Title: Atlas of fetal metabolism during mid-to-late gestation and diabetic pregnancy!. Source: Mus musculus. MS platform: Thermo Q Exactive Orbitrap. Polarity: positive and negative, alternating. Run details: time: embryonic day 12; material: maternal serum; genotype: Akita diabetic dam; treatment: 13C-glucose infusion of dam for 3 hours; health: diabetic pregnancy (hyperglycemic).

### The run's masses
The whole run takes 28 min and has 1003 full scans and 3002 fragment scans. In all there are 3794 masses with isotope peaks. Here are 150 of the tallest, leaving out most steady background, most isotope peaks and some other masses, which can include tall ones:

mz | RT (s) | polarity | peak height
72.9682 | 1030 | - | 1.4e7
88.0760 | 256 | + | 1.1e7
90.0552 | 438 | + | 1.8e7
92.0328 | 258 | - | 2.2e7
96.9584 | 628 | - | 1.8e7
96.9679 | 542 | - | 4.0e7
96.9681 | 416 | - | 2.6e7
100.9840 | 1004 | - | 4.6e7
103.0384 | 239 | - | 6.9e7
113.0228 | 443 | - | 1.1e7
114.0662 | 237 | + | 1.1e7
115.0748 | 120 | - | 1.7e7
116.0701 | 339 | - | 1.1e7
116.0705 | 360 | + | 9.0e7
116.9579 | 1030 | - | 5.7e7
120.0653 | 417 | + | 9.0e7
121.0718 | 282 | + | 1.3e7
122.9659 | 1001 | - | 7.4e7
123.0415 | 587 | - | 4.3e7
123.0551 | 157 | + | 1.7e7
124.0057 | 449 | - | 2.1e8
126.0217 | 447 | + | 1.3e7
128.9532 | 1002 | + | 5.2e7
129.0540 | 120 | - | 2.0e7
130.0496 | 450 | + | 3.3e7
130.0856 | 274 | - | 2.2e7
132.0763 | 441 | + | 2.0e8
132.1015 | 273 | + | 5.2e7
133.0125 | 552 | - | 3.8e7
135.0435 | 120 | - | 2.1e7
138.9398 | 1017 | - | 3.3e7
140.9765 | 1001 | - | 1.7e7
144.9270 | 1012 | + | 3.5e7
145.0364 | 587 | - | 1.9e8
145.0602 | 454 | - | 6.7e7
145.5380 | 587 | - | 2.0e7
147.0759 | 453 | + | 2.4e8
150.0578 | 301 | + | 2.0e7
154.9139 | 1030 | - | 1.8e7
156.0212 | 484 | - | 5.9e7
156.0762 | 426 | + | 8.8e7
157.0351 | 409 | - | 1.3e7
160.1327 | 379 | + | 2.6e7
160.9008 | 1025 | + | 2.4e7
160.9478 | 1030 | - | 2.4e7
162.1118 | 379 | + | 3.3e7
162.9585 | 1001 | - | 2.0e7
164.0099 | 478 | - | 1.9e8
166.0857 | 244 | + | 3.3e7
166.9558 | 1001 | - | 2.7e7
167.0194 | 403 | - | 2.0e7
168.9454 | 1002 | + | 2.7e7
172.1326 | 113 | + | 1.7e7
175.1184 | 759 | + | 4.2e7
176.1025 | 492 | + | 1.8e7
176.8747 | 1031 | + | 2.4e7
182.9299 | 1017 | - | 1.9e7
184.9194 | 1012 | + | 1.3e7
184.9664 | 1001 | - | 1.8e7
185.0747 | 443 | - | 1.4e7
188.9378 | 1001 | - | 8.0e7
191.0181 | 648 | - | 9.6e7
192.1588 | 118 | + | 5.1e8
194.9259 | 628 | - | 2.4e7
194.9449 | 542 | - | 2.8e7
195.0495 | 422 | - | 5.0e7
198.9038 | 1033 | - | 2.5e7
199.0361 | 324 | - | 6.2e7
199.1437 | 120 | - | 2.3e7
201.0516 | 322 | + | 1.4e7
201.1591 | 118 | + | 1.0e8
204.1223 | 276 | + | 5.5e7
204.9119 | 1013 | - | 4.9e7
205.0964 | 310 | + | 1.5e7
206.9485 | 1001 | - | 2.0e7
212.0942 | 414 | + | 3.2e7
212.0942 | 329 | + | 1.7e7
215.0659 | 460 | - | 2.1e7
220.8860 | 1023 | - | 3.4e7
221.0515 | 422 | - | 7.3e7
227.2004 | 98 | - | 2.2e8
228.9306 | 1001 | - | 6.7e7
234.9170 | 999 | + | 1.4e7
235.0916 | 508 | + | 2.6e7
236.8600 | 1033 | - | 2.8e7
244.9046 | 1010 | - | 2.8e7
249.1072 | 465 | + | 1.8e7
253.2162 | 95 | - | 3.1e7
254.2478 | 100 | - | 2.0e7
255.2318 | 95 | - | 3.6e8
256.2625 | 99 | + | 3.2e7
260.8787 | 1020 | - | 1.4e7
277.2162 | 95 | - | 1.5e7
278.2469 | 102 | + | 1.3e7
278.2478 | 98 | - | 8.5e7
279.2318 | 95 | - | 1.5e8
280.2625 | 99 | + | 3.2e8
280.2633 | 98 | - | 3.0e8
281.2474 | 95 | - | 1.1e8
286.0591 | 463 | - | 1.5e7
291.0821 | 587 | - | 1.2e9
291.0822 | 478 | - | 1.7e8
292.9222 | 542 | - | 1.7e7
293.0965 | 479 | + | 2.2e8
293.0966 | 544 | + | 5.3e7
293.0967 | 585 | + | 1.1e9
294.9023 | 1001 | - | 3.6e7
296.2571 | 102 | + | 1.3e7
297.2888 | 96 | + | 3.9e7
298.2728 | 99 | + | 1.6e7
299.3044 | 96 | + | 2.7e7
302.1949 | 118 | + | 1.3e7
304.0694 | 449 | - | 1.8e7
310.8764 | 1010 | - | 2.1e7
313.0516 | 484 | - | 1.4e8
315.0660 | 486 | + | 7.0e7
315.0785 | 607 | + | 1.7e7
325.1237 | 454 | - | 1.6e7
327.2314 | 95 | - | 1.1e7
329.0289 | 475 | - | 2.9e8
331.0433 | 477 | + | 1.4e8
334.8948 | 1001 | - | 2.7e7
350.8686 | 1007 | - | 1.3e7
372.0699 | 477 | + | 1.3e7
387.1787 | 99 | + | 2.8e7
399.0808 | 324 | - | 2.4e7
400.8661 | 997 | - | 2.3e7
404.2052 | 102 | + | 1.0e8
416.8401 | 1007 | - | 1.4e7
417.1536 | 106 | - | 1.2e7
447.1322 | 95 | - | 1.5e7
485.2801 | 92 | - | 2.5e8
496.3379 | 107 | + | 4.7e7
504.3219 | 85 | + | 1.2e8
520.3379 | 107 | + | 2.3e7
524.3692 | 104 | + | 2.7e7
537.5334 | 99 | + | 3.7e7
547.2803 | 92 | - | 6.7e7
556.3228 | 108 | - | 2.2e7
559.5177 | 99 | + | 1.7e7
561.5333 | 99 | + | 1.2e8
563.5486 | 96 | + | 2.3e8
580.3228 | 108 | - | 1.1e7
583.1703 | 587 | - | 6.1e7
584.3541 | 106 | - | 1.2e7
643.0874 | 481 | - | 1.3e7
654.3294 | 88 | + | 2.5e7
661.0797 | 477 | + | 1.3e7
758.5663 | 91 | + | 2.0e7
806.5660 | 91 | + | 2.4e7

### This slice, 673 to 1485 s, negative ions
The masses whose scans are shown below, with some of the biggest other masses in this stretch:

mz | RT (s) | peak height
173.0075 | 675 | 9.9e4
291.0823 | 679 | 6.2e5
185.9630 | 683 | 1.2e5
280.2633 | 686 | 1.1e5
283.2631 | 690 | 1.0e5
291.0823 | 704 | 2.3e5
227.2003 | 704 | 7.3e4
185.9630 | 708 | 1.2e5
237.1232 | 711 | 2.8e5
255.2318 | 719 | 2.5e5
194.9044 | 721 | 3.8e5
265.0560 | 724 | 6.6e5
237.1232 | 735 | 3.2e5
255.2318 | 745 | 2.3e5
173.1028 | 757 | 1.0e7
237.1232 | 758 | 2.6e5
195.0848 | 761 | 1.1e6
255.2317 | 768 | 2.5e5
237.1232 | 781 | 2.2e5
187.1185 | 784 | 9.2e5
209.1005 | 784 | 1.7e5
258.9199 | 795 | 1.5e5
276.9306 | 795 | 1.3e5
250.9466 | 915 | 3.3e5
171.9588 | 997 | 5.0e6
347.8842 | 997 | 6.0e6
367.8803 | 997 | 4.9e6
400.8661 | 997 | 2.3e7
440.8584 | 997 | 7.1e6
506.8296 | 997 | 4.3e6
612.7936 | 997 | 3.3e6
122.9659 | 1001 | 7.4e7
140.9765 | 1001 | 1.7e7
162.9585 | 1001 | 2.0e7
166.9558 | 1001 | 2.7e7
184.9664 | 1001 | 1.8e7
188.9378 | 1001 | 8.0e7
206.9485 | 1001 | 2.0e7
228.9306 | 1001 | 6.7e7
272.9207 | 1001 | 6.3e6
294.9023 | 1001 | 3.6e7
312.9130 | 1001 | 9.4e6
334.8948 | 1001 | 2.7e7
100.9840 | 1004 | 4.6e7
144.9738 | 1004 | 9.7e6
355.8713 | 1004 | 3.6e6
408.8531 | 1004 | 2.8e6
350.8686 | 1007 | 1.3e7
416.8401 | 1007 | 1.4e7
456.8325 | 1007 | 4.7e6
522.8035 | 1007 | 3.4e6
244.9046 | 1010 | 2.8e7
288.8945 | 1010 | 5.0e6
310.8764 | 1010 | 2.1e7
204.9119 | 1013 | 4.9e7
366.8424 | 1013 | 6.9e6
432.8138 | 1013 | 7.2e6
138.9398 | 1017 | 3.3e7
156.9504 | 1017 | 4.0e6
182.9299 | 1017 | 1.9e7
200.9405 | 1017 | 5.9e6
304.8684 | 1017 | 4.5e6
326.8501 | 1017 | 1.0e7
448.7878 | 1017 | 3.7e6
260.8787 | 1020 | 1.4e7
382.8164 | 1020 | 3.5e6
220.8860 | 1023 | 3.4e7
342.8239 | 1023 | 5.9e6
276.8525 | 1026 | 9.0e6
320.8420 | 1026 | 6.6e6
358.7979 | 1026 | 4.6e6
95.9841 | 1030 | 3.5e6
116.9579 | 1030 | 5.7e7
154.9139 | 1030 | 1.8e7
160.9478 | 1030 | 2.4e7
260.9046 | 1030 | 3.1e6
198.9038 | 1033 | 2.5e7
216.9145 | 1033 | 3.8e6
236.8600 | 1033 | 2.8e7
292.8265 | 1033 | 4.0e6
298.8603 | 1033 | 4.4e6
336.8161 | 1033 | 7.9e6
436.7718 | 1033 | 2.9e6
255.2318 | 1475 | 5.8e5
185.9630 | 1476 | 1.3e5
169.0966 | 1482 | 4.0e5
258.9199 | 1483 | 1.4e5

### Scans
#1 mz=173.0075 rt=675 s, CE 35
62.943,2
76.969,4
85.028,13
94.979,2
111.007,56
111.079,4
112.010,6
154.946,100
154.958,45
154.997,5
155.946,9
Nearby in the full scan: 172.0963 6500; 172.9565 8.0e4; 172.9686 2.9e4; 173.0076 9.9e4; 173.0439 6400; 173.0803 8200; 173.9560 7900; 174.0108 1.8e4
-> Composition C6H5O6-; not identified further. A better scan would help confirm this. Much of the strong signal is not assigned to this ion. The spectrum may be mixed.

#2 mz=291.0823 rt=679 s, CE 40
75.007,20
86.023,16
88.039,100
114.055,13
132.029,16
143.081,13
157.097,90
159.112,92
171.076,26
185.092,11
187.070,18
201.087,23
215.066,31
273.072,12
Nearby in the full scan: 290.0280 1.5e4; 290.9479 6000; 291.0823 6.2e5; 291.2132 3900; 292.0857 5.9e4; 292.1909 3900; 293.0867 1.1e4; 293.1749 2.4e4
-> Precursor loses H2O to 273.072. [M-H]- of C10H16N2O8: EDTA, O=C(O)CN(CCN(CC(=O)O)CC(=O)O)CC(=O)O.

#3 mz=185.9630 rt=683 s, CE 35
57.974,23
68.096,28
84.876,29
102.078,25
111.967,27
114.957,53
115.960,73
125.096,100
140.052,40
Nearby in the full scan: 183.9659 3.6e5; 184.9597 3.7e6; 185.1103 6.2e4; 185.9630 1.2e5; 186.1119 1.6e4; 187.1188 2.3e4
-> Reads as inorganic or metal-containing ion. A better scan would help confirm this. Confidence 0.78.

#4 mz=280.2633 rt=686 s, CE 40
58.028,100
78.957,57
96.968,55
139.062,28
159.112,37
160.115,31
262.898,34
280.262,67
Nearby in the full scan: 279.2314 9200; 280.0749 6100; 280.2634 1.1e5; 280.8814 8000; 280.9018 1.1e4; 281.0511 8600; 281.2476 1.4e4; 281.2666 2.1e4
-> Ion formula probably C18H34NO-. A better scan would help confirm this. Much of the strong signal is not assigned to this ion.

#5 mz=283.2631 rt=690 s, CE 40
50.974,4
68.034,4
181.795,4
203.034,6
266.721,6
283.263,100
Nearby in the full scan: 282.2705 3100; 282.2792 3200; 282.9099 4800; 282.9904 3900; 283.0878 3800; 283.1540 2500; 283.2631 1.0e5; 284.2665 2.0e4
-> Composition C18H35O2-; not identified further.

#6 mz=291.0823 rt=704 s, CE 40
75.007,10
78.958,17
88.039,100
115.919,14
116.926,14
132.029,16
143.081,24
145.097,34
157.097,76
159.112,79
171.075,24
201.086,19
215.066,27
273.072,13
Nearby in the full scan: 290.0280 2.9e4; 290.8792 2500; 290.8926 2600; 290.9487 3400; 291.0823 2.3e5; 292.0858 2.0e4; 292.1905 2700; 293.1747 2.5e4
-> Precursor loses H2O to 273.072. Composition C10H15N2O8-; not identified further.

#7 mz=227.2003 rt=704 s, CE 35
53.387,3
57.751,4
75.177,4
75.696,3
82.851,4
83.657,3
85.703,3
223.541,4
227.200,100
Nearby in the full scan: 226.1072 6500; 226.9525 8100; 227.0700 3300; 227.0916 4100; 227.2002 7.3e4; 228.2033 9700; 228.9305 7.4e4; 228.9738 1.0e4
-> Ion formula probably C14H27O2-. A better scan would help confirm this.

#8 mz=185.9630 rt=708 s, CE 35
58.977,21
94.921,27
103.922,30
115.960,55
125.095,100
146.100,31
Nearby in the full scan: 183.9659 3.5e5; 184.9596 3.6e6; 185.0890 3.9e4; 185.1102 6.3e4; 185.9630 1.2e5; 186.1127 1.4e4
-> Reads as inorganic or metal-containing ion. A better scan would help confirm this. Confidence 0.78.

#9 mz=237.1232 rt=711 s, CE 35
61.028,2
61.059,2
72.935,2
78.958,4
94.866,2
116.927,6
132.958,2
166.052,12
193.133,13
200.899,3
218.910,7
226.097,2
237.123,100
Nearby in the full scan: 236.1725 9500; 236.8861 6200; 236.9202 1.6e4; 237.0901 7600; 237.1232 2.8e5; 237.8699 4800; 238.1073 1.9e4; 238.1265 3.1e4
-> Precursor loses CO2 to 193.133. Ion formula probably C12H17N2O3-. A better scan would help confirm this.

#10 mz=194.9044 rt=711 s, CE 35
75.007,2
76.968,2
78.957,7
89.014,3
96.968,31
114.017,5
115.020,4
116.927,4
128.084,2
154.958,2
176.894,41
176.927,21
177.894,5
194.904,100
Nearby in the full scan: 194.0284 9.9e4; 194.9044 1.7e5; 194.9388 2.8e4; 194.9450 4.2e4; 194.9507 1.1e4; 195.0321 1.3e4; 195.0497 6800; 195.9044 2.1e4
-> Reads as inorganic or metal-containing ion. Confidence 0.80.

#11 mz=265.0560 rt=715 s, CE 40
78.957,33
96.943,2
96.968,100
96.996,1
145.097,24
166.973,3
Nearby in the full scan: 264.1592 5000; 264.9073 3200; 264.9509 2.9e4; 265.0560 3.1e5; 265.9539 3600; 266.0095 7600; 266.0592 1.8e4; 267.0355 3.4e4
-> Reads as inorganic or metal-containing ion. Confidence 0.80.

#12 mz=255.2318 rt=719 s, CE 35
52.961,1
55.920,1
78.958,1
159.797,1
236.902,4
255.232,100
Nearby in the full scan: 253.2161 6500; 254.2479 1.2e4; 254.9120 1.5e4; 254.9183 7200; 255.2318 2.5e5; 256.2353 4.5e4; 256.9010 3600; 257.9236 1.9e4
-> Composition C16H31O2-; not identified further.

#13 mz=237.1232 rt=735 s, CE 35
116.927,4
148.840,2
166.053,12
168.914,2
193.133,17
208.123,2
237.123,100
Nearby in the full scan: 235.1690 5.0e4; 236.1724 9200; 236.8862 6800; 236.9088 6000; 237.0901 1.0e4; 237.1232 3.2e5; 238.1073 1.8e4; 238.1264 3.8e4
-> Ion formula probably C12H17N2O3-. A better scan would help confirm this.

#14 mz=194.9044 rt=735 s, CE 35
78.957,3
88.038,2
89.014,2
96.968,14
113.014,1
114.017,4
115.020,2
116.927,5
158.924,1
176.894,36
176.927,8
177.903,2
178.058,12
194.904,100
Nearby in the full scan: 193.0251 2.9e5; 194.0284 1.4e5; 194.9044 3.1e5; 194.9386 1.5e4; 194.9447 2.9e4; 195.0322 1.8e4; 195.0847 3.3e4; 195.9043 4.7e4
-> Reads as inorganic or metal-containing ion. Confidence 0.80.

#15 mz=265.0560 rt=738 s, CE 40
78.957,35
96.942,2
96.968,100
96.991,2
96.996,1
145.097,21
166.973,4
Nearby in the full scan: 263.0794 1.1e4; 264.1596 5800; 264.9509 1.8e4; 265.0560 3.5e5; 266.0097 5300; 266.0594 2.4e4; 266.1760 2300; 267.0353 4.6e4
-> Reads as inorganic or metal-containing ion. Confidence 0.80.

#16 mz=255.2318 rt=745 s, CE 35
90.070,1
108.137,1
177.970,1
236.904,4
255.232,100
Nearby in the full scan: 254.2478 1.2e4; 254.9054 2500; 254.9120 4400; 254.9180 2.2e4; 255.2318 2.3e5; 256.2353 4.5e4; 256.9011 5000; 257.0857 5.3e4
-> Ion formula probably C16H31O2-.

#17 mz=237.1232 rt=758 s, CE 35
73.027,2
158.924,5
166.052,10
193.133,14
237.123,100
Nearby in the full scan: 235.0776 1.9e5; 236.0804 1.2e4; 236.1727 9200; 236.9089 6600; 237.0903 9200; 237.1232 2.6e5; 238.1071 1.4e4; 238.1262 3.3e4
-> Precursor loses CO2 to 193.133. Ion formula probably C12H17N2O3-. A better scan would help confirm this. Confidence 0.87.

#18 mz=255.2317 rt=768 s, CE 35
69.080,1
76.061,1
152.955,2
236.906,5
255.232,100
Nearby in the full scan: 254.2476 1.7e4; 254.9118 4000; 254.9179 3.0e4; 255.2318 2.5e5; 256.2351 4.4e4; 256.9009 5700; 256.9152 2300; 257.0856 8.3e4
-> Composition C16H31O2-; not identified further.

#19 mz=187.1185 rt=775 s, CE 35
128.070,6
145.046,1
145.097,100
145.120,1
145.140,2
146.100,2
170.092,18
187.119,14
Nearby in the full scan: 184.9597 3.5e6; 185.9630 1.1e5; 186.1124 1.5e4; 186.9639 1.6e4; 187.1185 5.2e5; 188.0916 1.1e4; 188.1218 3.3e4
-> Precursor loses NH3 to 170.092. [M-H]- of C7H16N4O2; best candidate, uncertain: Homoarginine, N=C(N)NCCCCC(N)C(=O)O. Much of the strong signal is not assigned to this ion.

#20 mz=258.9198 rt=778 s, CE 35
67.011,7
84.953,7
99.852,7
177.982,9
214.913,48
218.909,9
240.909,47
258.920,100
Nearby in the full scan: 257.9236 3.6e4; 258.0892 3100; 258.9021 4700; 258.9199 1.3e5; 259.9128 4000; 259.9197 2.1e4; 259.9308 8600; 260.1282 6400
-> Reads as inorganic or metal-containing ion. Confidence 0.80.

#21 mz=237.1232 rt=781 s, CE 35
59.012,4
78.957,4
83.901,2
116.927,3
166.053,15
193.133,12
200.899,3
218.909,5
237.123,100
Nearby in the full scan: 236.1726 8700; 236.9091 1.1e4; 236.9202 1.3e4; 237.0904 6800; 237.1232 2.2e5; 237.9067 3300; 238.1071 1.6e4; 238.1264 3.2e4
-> Precursor loses CO2 to 193.133. Ion formula probably C12H17N2O3-. A better scan would help confirm this.

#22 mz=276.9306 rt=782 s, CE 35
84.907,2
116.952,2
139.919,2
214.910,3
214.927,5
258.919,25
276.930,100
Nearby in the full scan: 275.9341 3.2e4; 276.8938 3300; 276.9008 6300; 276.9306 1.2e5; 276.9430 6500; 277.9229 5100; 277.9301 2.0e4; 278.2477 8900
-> Reads as inorganic or metal-containing ion. A better scan would help confirm this. Confidence 0.78.

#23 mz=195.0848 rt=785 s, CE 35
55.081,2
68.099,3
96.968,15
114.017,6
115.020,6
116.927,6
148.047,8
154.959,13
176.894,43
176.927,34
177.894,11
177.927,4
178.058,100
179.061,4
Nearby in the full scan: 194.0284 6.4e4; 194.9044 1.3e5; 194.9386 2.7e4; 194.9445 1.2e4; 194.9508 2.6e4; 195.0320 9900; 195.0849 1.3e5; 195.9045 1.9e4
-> Precursor loses NH3 to 178.058. Ion formula probably C6H12N4NaO2-. Another ion of the same compound would help confirm this. The spectrum may be mixed.

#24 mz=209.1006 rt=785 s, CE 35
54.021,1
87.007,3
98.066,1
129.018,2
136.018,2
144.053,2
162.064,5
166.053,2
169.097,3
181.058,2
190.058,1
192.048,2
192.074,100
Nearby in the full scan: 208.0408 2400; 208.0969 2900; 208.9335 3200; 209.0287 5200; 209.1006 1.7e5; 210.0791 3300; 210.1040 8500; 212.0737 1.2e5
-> Appears at about the same time as scan 19, and together they fit one molecule, C7H16N4O2, as [M-H]- there and [M+Na-2H]- here. Precursor loses NH3 to 192.074. [M+Na-2H]- of C7H16N4O2; best candidate, uncertain: Homoarginine, N=C(N)NCCCCC(N)C(=O)O. Another ion of the same compound would help confirm this. Confidence 0.58.

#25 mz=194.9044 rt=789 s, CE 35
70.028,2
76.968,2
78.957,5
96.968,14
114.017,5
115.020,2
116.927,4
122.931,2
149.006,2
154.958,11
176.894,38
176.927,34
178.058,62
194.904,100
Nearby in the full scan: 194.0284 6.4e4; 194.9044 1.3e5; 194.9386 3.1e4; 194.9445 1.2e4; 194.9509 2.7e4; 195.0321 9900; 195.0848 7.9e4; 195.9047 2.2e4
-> Reads as inorganic or metal-containing ion. Confidence 0.80. The spectrum may be mixed.

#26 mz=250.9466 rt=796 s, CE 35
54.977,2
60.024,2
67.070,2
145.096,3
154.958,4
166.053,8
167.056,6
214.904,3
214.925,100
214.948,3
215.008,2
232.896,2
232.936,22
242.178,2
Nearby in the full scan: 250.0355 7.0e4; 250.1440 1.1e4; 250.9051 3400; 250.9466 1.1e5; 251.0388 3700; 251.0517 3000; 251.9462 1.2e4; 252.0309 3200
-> Reads as inorganic or metal-containing ion. Confidence 0.80.

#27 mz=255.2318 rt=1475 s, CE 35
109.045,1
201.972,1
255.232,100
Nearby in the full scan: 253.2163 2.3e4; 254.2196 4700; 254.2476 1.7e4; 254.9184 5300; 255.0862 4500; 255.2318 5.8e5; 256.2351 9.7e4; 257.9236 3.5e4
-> Ion formula probably C16H31O2-. A better scan would help confirm this.

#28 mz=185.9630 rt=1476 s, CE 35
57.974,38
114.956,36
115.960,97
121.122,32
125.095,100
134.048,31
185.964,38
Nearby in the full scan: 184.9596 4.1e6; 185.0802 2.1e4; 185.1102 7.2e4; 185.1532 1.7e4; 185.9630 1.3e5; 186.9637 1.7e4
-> Reads as inorganic or metal-containing ion. Confidence 0.80.

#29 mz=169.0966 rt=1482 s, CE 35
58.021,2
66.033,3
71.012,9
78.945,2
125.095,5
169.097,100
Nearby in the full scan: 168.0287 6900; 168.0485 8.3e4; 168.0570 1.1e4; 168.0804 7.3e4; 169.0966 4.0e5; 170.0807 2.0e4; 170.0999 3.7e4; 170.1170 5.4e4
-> Ion formula probably C8H13N2O2-. The call may need more than this one scan.

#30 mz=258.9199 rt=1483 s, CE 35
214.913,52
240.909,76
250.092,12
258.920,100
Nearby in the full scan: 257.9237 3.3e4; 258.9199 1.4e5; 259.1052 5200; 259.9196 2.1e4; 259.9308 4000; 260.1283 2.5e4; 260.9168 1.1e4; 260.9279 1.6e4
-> Reads as inorganic or metal-containing ion. A better scan would help confirm this. Confidence 0.78.

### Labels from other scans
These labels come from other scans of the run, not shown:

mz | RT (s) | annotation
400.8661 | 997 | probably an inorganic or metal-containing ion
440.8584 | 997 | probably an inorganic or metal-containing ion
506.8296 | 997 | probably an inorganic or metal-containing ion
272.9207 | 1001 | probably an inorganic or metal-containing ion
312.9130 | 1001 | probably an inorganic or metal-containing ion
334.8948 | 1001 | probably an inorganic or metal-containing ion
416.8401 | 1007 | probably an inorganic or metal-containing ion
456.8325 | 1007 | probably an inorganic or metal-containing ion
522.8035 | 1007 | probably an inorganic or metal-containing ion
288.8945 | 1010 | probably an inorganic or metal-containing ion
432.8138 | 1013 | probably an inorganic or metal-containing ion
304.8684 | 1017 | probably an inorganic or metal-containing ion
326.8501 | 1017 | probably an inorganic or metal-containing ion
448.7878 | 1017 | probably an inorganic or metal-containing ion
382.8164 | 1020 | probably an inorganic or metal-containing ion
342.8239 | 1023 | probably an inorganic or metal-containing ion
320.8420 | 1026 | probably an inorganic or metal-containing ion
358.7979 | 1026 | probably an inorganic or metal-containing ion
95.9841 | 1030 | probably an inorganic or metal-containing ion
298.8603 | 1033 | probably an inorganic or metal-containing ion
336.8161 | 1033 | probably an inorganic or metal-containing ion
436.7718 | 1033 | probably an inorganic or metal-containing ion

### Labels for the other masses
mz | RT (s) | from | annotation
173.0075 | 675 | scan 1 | probably C6H5O6- (the spectrum may be mixed)
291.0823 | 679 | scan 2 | likely EDTA, C10H16N2O8 [M-H]-, usually a lab contaminant
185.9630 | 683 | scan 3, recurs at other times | probably an inorganic or metal-containing ion (perhaps background, or a peak's tail)
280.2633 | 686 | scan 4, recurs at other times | tentatively C18H34NO- (the spectrum may be mixed) (perhaps background, or a peak's tail)
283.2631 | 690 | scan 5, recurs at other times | probably C18H35O2- (perhaps background, or a peak's tail)
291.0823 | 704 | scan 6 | probably C10H15N2O8-
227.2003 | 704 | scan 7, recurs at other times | tentatively C14H27O2- (perhaps background, or a peak's tail)
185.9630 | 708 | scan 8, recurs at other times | probably an inorganic or metal-containing ion (perhaps background, or a peak's tail)
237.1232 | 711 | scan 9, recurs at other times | tentatively C12H17N2O3- (perhaps background, or a peak's tail)
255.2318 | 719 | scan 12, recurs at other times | probably C16H31O2- (perhaps background, or a peak's tail)
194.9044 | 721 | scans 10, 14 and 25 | probably an inorganic or metal-containing ion
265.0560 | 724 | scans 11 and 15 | probably an inorganic or metal-containing ion
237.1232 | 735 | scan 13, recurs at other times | tentatively C12H17N2O3- (perhaps background, or a peak's tail)
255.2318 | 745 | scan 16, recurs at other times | tentatively C16H31O2- (perhaps background, or a peak's tail)
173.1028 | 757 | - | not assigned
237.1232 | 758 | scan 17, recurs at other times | tentatively C12H17N2O3- (perhaps background, or a peak's tail)
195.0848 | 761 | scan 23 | tentatively C6H12N4NaO2- (the spectrum may be mixed)
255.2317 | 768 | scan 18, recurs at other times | probably C16H31O2- (perhaps background, or a peak's tail)
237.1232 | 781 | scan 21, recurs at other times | tentatively C12H17N2O3- (perhaps background, or a peak's tail)
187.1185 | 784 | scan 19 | tentatively Homoarginine, C7H16N4O2 [M-H]- (the spectrum may be mixed)
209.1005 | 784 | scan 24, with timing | probably [M+Na-2H]- of the molecule that gives 187.1185 (tentatively Homoarginine)
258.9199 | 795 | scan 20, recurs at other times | probably an inorganic or metal-containing ion (perhaps background, or a peak's tail)
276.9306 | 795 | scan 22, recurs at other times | probably an inorganic or metal-containing ion (perhaps background, or a peak's tail)
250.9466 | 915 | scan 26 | probably an inorganic or metal-containing ion
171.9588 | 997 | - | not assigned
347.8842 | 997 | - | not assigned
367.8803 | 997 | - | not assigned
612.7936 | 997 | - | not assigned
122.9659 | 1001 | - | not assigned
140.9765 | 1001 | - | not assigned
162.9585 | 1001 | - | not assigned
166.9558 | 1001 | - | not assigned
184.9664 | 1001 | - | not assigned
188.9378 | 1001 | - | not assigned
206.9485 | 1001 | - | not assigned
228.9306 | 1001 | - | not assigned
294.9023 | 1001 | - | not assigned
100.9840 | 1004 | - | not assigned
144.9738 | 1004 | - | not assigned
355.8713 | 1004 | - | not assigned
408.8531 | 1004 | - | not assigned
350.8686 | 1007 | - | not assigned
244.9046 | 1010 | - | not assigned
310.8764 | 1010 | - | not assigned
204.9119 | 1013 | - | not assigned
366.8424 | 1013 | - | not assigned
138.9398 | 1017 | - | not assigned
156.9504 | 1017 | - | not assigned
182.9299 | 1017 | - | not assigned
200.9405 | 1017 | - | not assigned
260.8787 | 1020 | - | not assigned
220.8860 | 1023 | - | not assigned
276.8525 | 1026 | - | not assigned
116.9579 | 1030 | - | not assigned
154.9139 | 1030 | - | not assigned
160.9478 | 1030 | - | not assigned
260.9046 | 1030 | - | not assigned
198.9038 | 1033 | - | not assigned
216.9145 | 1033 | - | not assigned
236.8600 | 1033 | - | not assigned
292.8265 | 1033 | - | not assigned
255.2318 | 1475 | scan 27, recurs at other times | tentatively C16H31O2- (perhaps background, or a peak's tail)
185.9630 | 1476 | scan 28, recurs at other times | probably an inorganic or metal-containing ion (perhaps background, or a peak's tail)
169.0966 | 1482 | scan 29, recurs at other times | tentatively C8H13N2O2- (perhaps background, or a peak's tail)
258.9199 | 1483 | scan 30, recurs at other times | probably an inorganic or metal-containing ion (perhaps background, or a peak's tail)

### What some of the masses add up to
- At 784 s, 2 masses probably come from one molecule, tentatively Homoarginine (C7H16N4O2): 187.1185 [M-H]- and 209.1005 [M+Na-2H]-.